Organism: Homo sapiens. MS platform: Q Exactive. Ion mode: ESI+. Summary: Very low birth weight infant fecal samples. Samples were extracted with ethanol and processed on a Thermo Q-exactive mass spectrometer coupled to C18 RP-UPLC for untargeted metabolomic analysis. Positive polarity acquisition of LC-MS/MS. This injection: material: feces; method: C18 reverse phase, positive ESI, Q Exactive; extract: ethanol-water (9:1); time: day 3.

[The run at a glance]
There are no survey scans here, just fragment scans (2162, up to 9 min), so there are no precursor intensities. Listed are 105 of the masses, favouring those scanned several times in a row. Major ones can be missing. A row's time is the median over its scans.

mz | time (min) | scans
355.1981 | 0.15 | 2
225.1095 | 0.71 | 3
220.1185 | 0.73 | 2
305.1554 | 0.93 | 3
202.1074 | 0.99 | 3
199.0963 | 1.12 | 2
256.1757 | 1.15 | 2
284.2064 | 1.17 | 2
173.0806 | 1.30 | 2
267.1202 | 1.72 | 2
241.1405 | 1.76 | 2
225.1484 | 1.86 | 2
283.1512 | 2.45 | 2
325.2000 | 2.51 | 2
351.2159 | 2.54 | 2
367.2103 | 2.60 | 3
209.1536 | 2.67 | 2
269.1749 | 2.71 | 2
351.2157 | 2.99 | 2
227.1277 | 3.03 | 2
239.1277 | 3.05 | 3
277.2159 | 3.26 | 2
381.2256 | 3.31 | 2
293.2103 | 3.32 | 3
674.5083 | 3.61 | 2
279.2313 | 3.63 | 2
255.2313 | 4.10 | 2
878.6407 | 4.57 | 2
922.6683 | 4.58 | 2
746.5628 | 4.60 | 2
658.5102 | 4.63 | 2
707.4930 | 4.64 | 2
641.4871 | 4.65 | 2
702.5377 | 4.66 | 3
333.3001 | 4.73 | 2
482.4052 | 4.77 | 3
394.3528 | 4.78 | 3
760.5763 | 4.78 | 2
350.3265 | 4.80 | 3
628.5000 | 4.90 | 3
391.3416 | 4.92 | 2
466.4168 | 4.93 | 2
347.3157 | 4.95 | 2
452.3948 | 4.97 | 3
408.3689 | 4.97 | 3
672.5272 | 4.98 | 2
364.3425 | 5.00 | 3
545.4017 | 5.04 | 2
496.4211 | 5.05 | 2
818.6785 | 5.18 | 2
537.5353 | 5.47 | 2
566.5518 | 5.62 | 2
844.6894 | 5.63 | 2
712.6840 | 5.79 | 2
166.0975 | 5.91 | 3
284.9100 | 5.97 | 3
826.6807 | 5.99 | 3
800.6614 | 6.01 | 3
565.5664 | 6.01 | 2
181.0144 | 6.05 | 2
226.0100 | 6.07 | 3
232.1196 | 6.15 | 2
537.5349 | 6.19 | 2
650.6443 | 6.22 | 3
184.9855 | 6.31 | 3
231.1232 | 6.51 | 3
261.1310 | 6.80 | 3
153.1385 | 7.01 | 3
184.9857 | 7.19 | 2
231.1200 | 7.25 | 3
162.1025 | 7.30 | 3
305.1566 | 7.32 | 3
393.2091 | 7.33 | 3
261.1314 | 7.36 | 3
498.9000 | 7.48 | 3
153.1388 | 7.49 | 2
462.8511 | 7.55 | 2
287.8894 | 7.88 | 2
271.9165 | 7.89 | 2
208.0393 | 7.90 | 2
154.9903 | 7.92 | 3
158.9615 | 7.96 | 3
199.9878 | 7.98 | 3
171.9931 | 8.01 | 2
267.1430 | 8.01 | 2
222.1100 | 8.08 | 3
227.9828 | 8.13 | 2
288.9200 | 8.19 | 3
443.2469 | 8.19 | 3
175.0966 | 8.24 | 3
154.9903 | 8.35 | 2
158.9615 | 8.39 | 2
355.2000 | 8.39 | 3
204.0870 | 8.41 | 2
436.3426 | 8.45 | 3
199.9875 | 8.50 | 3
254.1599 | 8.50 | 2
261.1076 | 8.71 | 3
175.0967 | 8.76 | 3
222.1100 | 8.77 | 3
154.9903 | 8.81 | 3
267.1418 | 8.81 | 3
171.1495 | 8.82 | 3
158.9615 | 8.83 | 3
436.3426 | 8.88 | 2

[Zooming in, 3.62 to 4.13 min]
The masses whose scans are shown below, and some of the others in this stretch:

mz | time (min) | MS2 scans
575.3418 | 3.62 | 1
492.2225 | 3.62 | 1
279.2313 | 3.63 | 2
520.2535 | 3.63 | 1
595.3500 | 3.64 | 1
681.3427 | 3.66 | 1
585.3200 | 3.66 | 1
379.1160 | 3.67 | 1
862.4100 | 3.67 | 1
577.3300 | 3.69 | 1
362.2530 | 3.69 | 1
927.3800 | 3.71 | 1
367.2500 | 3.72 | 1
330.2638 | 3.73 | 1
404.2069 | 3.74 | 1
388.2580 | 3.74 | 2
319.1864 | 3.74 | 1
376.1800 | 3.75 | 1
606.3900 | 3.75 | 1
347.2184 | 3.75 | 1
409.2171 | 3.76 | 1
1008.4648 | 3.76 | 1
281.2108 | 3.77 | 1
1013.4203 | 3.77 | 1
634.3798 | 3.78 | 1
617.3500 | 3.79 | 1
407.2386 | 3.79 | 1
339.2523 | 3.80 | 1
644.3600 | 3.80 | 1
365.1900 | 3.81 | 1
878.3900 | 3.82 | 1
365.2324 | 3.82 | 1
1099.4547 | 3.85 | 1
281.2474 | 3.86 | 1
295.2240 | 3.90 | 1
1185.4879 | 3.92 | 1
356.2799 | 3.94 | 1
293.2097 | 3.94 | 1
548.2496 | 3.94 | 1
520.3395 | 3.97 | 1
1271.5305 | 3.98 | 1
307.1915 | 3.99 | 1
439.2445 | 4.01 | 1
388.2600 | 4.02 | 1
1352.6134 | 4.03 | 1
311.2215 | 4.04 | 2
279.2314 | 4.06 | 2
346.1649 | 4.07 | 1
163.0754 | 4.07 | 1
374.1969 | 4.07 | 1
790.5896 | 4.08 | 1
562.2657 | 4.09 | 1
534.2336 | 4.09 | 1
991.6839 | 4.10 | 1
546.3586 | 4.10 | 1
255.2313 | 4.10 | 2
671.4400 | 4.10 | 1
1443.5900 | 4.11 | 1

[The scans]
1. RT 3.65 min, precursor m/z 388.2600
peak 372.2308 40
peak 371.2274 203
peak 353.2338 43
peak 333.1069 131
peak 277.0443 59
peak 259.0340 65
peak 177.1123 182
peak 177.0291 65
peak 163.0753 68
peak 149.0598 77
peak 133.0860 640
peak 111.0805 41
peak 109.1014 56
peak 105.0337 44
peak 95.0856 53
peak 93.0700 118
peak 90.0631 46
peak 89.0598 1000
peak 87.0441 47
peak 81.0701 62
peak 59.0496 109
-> By mass alone: 109.1014 C8H13+, 95.0856 C7H11+, 93.0700 C7H9+, 89.0598 C4H9O2+, 81.0701 C6H9+, 59.0496 C3H7O+. Often a marker: 89.0598 (polyethylene glycol unit); isomers are possible. No formula scored well. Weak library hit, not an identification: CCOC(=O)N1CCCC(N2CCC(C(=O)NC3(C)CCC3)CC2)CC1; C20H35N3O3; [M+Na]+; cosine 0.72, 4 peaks.

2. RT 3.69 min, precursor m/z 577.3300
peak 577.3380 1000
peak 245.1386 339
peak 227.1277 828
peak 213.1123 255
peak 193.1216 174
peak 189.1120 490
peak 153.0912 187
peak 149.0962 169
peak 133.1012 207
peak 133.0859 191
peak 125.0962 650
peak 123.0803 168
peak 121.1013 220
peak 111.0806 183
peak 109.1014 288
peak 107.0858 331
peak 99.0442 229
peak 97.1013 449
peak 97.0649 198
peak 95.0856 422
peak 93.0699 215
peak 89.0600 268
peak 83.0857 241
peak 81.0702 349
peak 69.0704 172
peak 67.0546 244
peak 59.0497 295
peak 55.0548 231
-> Tentative composition C30H50NaO9+. This ion alone may not settle the call.
Annotated peaks: 55.0548 = C4H7+; 59.0497 = C3H7O+; 67.0546 = C5H7+; 69.0704 = C5H9+; 81.0702 = C6H9+; 83.0857 = C6H11+; 89.0600 = C4H9O2+; 93.0699 = C7H9+; 95.0856 = C7H11+; 97.0649 = C6H9O+; 97.1013 = C7H13+; 99.0442 = C5H7O2+; 107.0858 = C8H11+; 109.1014 = C8H13+; 111.0806 = C7H11O+; 121.1013 = C9H13+; 123.0803 = C8H11O+; 125.0962 = C8H13O+; 133.0859 = C6H13O3+; 133.1012 = C10H13+; 149.0962 = C10H13O+; 153.0912 = C9H13O2+; 189.1120 = C9H17O4+; 193.1216 = C12H17O2+; 213.1123 = C11H17O4+; 227.1277 = C12H19O4+; 245.1386 = C12H21O5+; 577.3380 = C30H50NaO9+ precursor

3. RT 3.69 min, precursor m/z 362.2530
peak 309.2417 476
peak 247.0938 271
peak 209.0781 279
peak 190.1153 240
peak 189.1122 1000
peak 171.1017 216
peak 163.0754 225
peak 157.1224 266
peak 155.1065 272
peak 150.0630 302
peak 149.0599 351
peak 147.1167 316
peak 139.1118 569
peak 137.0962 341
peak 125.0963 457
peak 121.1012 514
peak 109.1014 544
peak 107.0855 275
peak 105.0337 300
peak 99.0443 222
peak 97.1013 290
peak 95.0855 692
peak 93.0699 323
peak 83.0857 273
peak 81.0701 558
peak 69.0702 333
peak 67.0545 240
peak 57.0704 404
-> Ion C18H36NO6+, likely [M+NH4]+ of C18H32O6; structure open.
Annotated peaks: 57.0704 = C4H9+; 67.0545 = C5H7+; 69.0702 = C5H9+; 81.0701 = C6H9+; 83.0857 = C6H11+; 93.0699 = C7H9+; 95.0855 = C7H11+; 97.1013 = C7H13+; 99.0443 = C5H7O2+; 105.0337 = C7H5O+; 107.0855 = C8H11+; 109.1014 = C8H13+; 121.1012 = C9H13+; 125.0963 = C8H13O+; 137.0962 = C9H13O+; 139.1118 = C9H15O+; 147.1167 = C11H15+; 149.0599 = C9H9O2+; 155.1065 = C9H15O2+; 157.1224 = C9H17O2+; 163.0754 = C10H11O2+; 171.1017 = C9H15O3+ (C9H21NO3 lost); 189.1122 = C9H17O4+ (C9H19NO2 lost)

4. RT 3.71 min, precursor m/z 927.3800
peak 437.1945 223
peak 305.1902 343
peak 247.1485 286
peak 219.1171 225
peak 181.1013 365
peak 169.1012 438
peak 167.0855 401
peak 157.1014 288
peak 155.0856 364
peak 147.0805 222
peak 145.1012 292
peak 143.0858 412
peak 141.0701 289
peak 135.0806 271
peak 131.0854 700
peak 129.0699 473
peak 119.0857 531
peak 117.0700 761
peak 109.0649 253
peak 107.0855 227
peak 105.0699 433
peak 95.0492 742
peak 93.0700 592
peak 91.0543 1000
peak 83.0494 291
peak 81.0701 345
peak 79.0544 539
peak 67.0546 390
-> By mass alone: 169.1012 C13H13+, 157.1014 C12H13+, 155.0856 C12H11+, 145.1012 C11H13+, 143.0858 C11H11+, 141.0701 C11H9+, 131.0854 C10H11+, 129.0699 C10H9+, 119.0857 C9H11+, 117.0700 C9H9+, 107.0855 C8H11+, 105.0699 C8H9+, 93.0700 C7H9+, 91.0543 C7H7+, 81.0701 C6H9+, 79.0544 C6H7+, 67.0546 C5H7+. Often a marker: 91.0543 (benzyl or tropylium); isomers are possible. No formula scored well. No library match.

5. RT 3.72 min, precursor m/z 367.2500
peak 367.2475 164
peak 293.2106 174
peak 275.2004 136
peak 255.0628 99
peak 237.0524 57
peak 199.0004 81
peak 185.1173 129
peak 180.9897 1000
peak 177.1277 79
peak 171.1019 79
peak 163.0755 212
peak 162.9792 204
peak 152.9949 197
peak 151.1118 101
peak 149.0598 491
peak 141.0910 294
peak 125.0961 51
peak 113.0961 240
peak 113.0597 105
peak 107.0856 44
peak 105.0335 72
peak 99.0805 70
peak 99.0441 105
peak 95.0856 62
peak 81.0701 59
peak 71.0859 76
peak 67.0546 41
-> Ion C21H35O5+, likely [M+H]+ of C21H34O5; structure open. This scan alone may not settle the call.
Annotated peaks: 67.0546 = C5H7+; 71.0859 = C5H11+; 81.0701 = C6H9+; 95.0856 = C7H11+; 99.0441 = C5H7O2+; 99.0805 = C6H11O+; 105.0335 = C7H5O+; 107.0856 = C8H11+; 113.0597 = C6H9O2+; 113.0961 = C7H13O+; 125.0961 = C8H13O+; 141.0910 = C8H13O2+; 149.0598 = C9H9O2+; 151.1118 = C10H15O+; 163.0755 = C10H11O2+; 171.1019 = C9H15O3+ (C12H20O2 lost); 177.1277 = C12H17O+ (C9H18O4 lost); 185.1173 = C10H17O3+ (C11H18O2 lost); 275.2004 = C18H27O2+ (C3H8O3 lost); 293.2106 = C18H29O3+ (C3H6O2 lost); 367.2475 = C21H35O5+ precursor

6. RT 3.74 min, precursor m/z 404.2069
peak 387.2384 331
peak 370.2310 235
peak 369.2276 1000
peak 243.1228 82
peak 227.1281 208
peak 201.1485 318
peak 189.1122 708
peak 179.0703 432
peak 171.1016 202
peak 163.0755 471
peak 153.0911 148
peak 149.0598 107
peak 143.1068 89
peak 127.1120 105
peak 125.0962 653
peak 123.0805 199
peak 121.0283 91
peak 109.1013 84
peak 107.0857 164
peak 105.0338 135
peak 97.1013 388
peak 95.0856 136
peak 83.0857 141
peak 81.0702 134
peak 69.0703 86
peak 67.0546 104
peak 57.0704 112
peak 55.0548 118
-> Ion C22H30NO6+, likely [M+NH4]+ of C22H26O6; structure open. This scan alone may not settle the call.
Annotated peaks: 55.0548 = C4H7+; 57.0704 = C4H9+; 67.0546 = C5H7+; 69.0703 = C5H9+; 81.0702 = C6H9+; 83.0857 = C6H11+; 95.0856 = C7H11+; 97.1013 = C7H13+; 105.0338 = C7H5O+; 107.0857 = C8H11+; 109.1013 = C8H13+; 121.0283 = C7H5O2+; 123.0805 = C8H11O+; 125.0962 = C8H13O+; 127.1120 = C8H15O+; 143.1068 = C8H15O2+; 149.0598 = C9H9O2+; 153.0911 = C9H13O2+; 163.0755 = C10H11O2+; 171.1016 = C9H15O3+; 179.0703 = C10H11O3+; 189.1122 = C9H17O4+; 201.1485 = C11H21O3+; 227.1281 = C12H19O4+ (C10H11NO2 lost); 243.1228 = C12H19O5+ (C10H11NO lost)

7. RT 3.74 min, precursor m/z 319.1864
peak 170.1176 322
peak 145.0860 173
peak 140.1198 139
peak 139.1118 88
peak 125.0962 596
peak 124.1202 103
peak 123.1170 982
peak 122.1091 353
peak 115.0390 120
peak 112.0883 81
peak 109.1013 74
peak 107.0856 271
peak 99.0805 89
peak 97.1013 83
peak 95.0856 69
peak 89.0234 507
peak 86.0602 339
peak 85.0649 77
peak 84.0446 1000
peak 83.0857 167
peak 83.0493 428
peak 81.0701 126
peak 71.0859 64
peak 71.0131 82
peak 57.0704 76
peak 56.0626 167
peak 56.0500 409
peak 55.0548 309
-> Ion C14H27N2O6+, likely [M+NH4]+ of C14H23NO6; structure open. This ion alone may not settle the call.
Annotated peaks: 55.0548 = C4H7+; 56.0500 = C3H6N+; 57.0704 = C4H9+; 71.0131 = C3H3O2+; 71.0859 = C5H11+; 81.0701 = C6H9+; 83.0493 = C5H7O+; 83.0857 = C6H11+; 84.0446 = C4H6NO+; 85.0649 = C5H9O+; 86.0602 = C4H8NO+; 89.0234 = C3H5O3+; 95.0856 = C7H11+; 97.1013 = C7H13+; 99.0805 = C6H11O+; 107.0856 = C8H11+; 109.1013 = C8H13+; 115.0390 = C5H7O3+; 123.1170 = C9H15+ (C5H12N2O6 lost); 125.0962 = C8H13O+ (C6H14N2O5 lost); 139.1118 = C9H15O+ (C5H12N2O5 lost); 145.0860 = C7H13O3+ (C7H14N2O3 lost); 170.1176 = C9H16NO2+ (C5H11NO4 lost)

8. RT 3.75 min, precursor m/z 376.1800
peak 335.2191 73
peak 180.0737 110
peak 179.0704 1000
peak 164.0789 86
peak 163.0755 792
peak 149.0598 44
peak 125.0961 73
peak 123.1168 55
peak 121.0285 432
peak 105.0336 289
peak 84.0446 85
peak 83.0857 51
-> By mass alone: 123.1168 C9H15+, 84.0446 C4H6NO+, 83.0857 C6H11+. No formula scored well. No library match.

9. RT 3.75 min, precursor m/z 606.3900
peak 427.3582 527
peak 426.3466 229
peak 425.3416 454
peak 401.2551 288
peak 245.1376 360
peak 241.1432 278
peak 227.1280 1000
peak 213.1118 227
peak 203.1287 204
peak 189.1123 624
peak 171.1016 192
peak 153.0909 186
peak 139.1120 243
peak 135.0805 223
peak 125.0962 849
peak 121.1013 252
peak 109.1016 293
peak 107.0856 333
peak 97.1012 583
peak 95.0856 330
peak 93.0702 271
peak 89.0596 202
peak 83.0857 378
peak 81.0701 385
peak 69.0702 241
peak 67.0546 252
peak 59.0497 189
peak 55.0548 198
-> Tentative composition C30H56NO11+.
Annotated peaks: 55.0548 = C4H7+; 59.0497 = C3H7O+; 67.0546 = C5H7+; 69.0702 = C5H9+; 81.0701 = C6H9+; 83.0857 = C6H11+; 89.0596 = C4H9O2+; 93.0702 = C7H9+; 95.0856 = C7H11+; 97.1012 = C7H13+; 107.0856 = C8H11+; 109.1016 = C8H13+; 121.1013 = C9H13+; 125.0962 = C8H13O+; 135.0805 = C9H11O+; 139.1120 = C9H15O+; 153.0909 = C9H13O2+; 171.1016 = C9H15O3+; 189.1123 = C9H17O4+; 203.1287 = C10H19O4+; 213.1118 = C11H17O4+; 227.1280 = C12H19O4+; 241.1432 = C13H21O4+; 245.1376 = C12H21O5+; 401.2551 = C21H37O7+; 425.3416 = C29H45O2+; 426.3466 = C29H46O2+•; 427.3582 = C29H47O2+

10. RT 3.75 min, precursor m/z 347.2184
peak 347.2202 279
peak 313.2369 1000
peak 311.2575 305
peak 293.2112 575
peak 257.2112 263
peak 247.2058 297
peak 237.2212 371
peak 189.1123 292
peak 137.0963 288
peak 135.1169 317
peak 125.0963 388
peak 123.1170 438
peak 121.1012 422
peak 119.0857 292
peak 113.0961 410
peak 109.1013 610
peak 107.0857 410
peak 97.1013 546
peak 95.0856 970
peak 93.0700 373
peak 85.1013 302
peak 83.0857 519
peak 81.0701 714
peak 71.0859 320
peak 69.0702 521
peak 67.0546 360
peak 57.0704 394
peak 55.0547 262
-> Ion C19H32NaO4+, likely [M+Na]+ of C19H32O4; structure open. This scan alone may not settle the call.
Annotated peaks: 55.0547 = C4H7+; 57.0704 = C4H9+; 67.0546 = C5H7+; 69.0702 = C5H9+; 71.0859 = C5H11+; 81.0701 = C6H9+; 83.0857 = C6H11+; 85.1013 = C6H13+; 93.0700 = C7H9+; 95.0856 = C7H11+; 97.1013 = C7H13+; 107.0857 = C8H11+; 109.1013 = C8H13+; 113.0961 = C7H13O+; 119.0857 = C9H11+; 121.1012 = C9H13+; 123.1170 = C9H15+; 125.0963 = C8H13O+; 135.1169 = C10H15+; 137.0963 = C9H13O+; 189.1123 = C9H17O4+ (C10H15Na lost); 237.2212 = C16H29O+ (C3H3NaO3 lost); 247.2058 = C17H27O+ (C2H5NaO3 lost); 257.2112 = C15H29O3+ (C4H3NaO lost); 347.2202 = C19H32NaO4+ precursor

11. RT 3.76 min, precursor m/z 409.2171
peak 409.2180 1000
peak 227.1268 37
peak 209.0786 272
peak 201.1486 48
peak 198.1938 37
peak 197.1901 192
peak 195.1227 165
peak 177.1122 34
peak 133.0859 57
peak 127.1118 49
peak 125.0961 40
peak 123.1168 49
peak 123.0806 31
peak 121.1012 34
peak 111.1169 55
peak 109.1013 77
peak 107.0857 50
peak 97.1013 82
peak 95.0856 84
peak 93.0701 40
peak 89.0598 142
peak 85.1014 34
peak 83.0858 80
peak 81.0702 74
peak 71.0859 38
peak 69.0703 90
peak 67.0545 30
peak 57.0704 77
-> By mass alone: 123.1168 C9H15+, 121.1012 C9H13+, 111.1169 C8H15+, 109.1013 C8H13+, 107.0857 C8H11+, 97.1013 C7H13+, 95.0856 C7H11+, 93.0701 C7H9+, 89.0598 C4H9O2+, 85.1014 C6H13+, 83.0858 C6H11+, 81.0702 C6H9+, 71.0859 C5H11+, 69.0703 C5H9+, 67.0545 C5H7+, 57.0704 C4H9+. Often a marker: 89.0598 (polyethylene glycol unit); isomers are possible. No formula scored well. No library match.

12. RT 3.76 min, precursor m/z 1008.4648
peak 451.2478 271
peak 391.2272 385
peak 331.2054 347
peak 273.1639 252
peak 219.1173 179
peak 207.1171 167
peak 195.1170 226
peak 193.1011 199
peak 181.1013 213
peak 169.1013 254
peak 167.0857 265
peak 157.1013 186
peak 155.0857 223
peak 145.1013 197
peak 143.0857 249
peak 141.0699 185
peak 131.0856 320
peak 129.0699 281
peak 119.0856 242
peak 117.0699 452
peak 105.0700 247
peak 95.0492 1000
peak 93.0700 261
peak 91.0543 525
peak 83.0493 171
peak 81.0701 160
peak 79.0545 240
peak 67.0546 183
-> By mass alone: 169.1013 C13H13+, 157.1013 C12H13+, 155.0857 C12H11+, 145.1013 C11H13+, 143.0857 C11H11+, 141.0699 C11H9+, 131.0856 C10H11+, 129.0699 C10H9+, 119.0856 C9H11+, 117.0699 C9H9+, 105.0700 C8H9+, 93.0700 C7H9+, 91.0543 C7H7+, 81.0701 C6H9+, 79.0545 C6H7+, 67.0546 C5H7+. Often a marker: 91.0543 (benzyl or tropylium); isomers are possible. No formula scored well. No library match.

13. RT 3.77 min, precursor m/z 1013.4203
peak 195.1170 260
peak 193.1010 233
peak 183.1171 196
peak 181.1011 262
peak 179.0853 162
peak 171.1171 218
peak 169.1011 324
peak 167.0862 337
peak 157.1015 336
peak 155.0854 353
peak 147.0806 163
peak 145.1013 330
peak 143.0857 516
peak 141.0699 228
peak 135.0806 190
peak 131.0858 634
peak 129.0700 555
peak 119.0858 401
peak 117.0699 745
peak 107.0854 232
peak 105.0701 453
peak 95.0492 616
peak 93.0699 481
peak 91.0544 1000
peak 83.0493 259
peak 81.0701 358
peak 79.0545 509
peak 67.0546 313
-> By mass alone: 171.1171 C13H15+, 169.1011 C13H13+, 157.1015 C12H13+, 155.0854 C12H11+, 145.1013 C11H13+, 143.0857 C11H11+, 141.0699 C11H9+, 131.0858 C10H11+, 129.0700 C10H9+, 119.0858 C9H11+, 117.0699 C9H9+, 107.0854 C8H11+, 105.0701 C8H9+, 93.0699 C7H9+, 91.0544 C7H7+, 81.0701 C6H9+, 79.0545 C6H7+, 67.0546 C5H7+. Often a marker: 91.0544 (benzyl or tropylium); isomers are possible. No formula scored well. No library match.

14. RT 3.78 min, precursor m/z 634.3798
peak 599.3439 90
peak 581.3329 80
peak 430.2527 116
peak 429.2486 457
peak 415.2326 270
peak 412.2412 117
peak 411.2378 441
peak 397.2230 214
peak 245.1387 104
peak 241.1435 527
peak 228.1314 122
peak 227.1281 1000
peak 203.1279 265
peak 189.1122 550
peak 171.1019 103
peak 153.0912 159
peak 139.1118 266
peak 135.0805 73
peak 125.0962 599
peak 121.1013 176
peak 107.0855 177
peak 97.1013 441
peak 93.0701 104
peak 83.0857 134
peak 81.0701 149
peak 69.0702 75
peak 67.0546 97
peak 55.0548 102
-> Tentative composition C31H56NO12+.
Annotated peaks: 55.0548 = C4H7+; 67.0546 = C5H7+; 69.0702 = C5H9+; 81.0701 = C6H9+; 83.0857 = C6H11+; 93.0701 = C7H9+; 97.1013 = C7H13+; 107.0855 = C8H11+; 121.1013 = C9H13+; 125.0962 = C8H13O+; 135.0805 = C9H11O+; 139.1118 = C9H15O+; 153.0912 = C9H13O2+; 171.1019 = C9H15O3+; 189.1122 = C9H17O4+; 203.1279 = C10H19O4+; 227.1281 = C12H19O4+; 241.1435 = C13H21O4+; 245.1387 = C12H21O5+; 397.2230 = C21H33O7+; 411.2378 = C22H35O7+; 415.2326 = C21H35O8+; 429.2486 = C22H37O8+; 581.3329 = C31H49O10+ (2 H2O + NH3 lost); 599.3439 = C31H51O11+ (H2O + NH3 lost)

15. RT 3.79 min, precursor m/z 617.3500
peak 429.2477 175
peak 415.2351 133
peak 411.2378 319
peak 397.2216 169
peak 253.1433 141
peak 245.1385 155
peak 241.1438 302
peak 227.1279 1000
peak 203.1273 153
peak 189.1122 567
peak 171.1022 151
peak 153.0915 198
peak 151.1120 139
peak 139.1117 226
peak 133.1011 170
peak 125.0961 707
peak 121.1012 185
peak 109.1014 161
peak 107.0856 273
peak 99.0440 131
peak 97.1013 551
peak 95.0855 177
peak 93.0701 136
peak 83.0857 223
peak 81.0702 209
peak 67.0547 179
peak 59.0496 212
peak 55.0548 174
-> Tentative composition C31H53O12+.
Annotated peaks: 55.0548 = C4H7+; 59.0496 = C3H7O+; 67.0547 = C5H7+; 81.0702 = C6H9+; 83.0857 = C6H11+; 93.0701 = C7H9+; 95.0855 = C7H11+; 97.1013 = C7H13+; 99.0440 = C5H7O2+; 107.0856 = C8H11+; 109.1014 = C8H13+; 121.1012 = C9H13+; 125.0961 = C8H13O+; 133.1011 = C10H13+; 139.1117 = C9H15O+; 151.1120 = C10H15O+; 153.0915 = C9H13O2+; 171.1022 = C9H15O3+; 189.1122 = C9H17O4+; 203.1273 = C10H19O4+; 227.1279 = C12H19O4+; 241.1438 = C13H21O4+; 245.1385 = C12H21O5+; 253.1433 = C14H21O4+; 397.2216 = C21H33O7+; 411.2378 = C22H35O7+; 415.2351 = C21H35O8+; 429.2477 = C22H37O8+ (C9H16O4 lost)

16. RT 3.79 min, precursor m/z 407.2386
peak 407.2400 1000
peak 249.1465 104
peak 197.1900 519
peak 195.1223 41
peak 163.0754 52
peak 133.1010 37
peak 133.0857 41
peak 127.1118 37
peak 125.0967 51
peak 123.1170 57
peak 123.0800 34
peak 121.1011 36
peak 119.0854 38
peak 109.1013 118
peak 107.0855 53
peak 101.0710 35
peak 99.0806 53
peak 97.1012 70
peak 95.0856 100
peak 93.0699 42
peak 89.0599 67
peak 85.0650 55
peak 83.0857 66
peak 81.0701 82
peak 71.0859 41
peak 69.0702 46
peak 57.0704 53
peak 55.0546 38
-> Tentative composition C21H36NaO6+. This ion alone may not settle the call.
Annotated peaks: 55.0546 = C4H7+; 57.0704 = C4H9+; 69.0702 = C5H9+; 71.0859 = C5H11+; 81.0701 = C6H9+; 83.0857 = C6H11+; 85.0650 = C5H9O+; 93.0699 = C7H9+; 95.0856 = C7H11+; 97.1012 = C7H13+; 99.0806 = C6H11O+; 107.0855 = C8H11+; 109.1013 = C8H13+; 119.0854 = C9H11+; 121.1011 = C9H13+; 123.0800 = C8H11O+; 123.1170 = C9H15+; 125.0967 = C8H13O+; 127.1118 = C8H15O+; 133.1010 = C10H13+; 163.0754 = C10H11O2+; 195.1223 = C8H19O5+; 197.1900 = C13H25O+; 249.1465 = C13H22NaO3+ (C8H14O3 lost); 407.2400 = C21H36NaO6+ precursor

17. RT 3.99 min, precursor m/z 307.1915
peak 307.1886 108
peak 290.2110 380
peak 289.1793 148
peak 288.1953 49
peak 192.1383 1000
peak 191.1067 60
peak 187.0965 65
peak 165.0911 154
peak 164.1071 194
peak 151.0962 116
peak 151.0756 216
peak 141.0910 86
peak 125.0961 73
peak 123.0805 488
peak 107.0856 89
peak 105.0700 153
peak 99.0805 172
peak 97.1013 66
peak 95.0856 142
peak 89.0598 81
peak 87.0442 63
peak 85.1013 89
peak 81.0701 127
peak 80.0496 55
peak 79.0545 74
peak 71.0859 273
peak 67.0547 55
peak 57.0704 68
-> The ion is C18H27O4+. This scan alone may not settle the call.
Annotated peaks: 57.0704 = C4H9+; 67.0547 = C5H7+; 71.0859 = C5H11+; 79.0545 = C6H7+; 81.0701 = C6H9+; 85.1013 = C6H13+; 87.0442 = C4H7O2+; 95.0856 = C7H11+; 97.1013 = C7H13+; 99.0805 = C6H11O+; 105.0700 = C8H9+; 107.0856 = C8H11+; 123.0805 = C8H11O+ (C10H16O3 lost); 125.0961 = C8H13O+ (C10H14O3 lost); 141.0910 = C8H13O2+ (C10H14O2 lost); 151.0756 = C9H11O2+ (C9H16O2 lost); 151.0962 = C6H15O4+ (C12H12 lost); 165.0911 = C10H13O2+ (C8H14O2 lost); 187.0965 = C9H15O4+ (C9H12 lost); 191.1067 = C12H15O2+ (C6H12O2 lost); 289.1793 = C18H25O3+ (H2O lost); 307.1886 = C18H27O4+ precursor

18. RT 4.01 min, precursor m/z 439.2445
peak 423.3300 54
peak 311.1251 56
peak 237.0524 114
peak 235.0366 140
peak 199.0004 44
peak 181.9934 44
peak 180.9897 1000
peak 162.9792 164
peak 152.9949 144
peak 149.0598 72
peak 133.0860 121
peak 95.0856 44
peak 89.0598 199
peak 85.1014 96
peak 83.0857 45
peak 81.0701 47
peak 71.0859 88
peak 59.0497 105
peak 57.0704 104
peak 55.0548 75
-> Ion C20H40O8P+, likely [M+H]+ of C20H39O8P; structure open. This scan alone may not settle the call.
Annotated peaks: 55.0548 = C4H7+; 57.0704 = C4H9+; 59.0497 = C3H7O+; 71.0859 = C5H11+; 81.0701 = C6H9+; 83.0857 = C6H11+; 85.1014 = C6H13+; 89.0598 = C4H9O2+; 95.0856 = C7H11+; 133.0860 = C6H13O3+; 149.0598 = C9H9O2+; 152.9949 = C3H6O5P+; 162.9792 = C4H4O5P+; 180.9897 = C4H6O6P+; 199.0004 = C4H8O7P+; 235.0366 = C8H12O6P+; 237.0524 = C8H14O6P+; 311.1251 = C12H24O7P+ (C8H16O lost)

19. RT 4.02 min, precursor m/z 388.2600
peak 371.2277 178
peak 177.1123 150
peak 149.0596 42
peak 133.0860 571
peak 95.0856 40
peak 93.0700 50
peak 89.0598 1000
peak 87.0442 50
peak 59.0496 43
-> By mass alone: 89.0598 C4H9O2+, 87.0442 C4H7O2+. Often a marker: 89.0598 (polyethylene glycol unit); isomers are possible. No formula scored well. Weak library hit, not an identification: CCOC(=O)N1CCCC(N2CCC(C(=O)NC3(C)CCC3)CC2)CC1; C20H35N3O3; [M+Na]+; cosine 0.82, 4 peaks.

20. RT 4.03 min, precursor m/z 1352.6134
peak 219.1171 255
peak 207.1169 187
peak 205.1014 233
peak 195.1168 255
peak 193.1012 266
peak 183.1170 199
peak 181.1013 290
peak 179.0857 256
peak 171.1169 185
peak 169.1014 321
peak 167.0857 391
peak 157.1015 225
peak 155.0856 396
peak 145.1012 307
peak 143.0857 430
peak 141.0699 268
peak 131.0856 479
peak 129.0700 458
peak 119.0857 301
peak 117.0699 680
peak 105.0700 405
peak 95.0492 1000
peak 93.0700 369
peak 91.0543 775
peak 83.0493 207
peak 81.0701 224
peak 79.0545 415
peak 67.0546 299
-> By mass alone: 171.1169 C13H15+, 169.1014 C13H13+, 157.1015 C12H13+, 155.0856 C12H11+, 145.1012 C11H13+, 143.0857 C11H11+, 141.0699 C11H9+, 131.0856 C10H11+, 129.0700 C10H9+, 119.0857 C9H11+, 117.0699 C9H9+, 105.0700 C8H9+, 93.0700 C7H9+, 91.0543 C7H7+, 81.0701 C6H9+, 79.0545 C6H7+, 67.0546 C5H7+. Often a marker: 91.0543 (benzyl or tropylium); isomers are possible. No formula scored well. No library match.

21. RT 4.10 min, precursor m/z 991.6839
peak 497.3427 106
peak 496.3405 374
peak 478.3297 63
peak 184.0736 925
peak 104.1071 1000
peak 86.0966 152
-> By mass alone: 104.1071 C5H14NO+, 86.0966 C5H12N+. Often a marker: 104.1071 (choline); isomers are possible. No formula scored well. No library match.

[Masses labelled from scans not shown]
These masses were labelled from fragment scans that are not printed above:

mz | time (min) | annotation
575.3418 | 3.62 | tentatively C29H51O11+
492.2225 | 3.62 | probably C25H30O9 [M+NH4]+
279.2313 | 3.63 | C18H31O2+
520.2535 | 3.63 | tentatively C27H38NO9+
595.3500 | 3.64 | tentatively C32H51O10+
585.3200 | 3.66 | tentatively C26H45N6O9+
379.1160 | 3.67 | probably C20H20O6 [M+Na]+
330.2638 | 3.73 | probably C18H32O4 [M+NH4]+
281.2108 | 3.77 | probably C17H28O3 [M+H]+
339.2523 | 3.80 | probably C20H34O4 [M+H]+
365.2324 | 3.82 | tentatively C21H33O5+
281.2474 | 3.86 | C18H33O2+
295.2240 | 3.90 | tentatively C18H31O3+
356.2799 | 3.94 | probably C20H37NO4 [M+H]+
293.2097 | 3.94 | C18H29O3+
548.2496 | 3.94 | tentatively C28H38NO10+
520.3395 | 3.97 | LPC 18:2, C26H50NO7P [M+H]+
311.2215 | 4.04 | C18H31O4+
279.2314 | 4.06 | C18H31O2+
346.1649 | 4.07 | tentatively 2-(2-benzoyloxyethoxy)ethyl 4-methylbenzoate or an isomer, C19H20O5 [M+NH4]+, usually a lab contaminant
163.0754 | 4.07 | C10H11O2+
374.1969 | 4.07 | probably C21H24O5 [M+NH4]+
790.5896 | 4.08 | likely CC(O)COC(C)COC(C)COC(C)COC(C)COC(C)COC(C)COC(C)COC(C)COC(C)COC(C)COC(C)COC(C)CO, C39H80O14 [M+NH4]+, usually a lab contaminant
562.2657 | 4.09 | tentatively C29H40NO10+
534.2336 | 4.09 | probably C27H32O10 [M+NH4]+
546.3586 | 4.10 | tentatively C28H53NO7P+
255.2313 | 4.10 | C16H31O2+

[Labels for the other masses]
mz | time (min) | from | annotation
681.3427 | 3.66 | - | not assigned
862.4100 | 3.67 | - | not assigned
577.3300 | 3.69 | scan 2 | tentatively C30H50NaO9+
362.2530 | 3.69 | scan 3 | probably C18H32O6 [M+NH4]+
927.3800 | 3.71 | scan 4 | not assigned
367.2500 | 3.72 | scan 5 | probably C21H34O5 [M+H]+
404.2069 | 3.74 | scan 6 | probably C22H26O6 [M+NH4]+
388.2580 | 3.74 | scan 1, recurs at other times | not assigned (perhaps background, or a peak's tail)
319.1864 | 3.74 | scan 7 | probably C14H23NO6 [M+NH4]+
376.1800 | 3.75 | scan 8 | not assigned
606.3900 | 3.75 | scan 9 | tentatively C30H56NO11+
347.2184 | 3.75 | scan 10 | probably C19H32O4 [M+Na]+
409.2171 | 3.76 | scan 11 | not assigned
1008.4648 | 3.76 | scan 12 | not assigned
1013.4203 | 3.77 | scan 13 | not assigned
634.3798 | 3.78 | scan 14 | tentatively C31H56NO12+
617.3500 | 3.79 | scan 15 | tentatively C31H53O12+
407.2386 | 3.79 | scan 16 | tentatively C21H36NaO6+
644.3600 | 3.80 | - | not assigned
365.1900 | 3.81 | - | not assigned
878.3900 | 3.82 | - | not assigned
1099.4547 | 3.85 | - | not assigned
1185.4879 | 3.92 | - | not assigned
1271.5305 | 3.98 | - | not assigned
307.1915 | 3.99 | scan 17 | probably C18H27O4+
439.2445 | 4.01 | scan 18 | probably C20H39O8P [M+H]+
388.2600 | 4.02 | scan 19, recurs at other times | not assigned (perhaps background, or a peak's tail)
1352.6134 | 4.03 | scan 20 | not assigned
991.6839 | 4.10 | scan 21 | not assigned
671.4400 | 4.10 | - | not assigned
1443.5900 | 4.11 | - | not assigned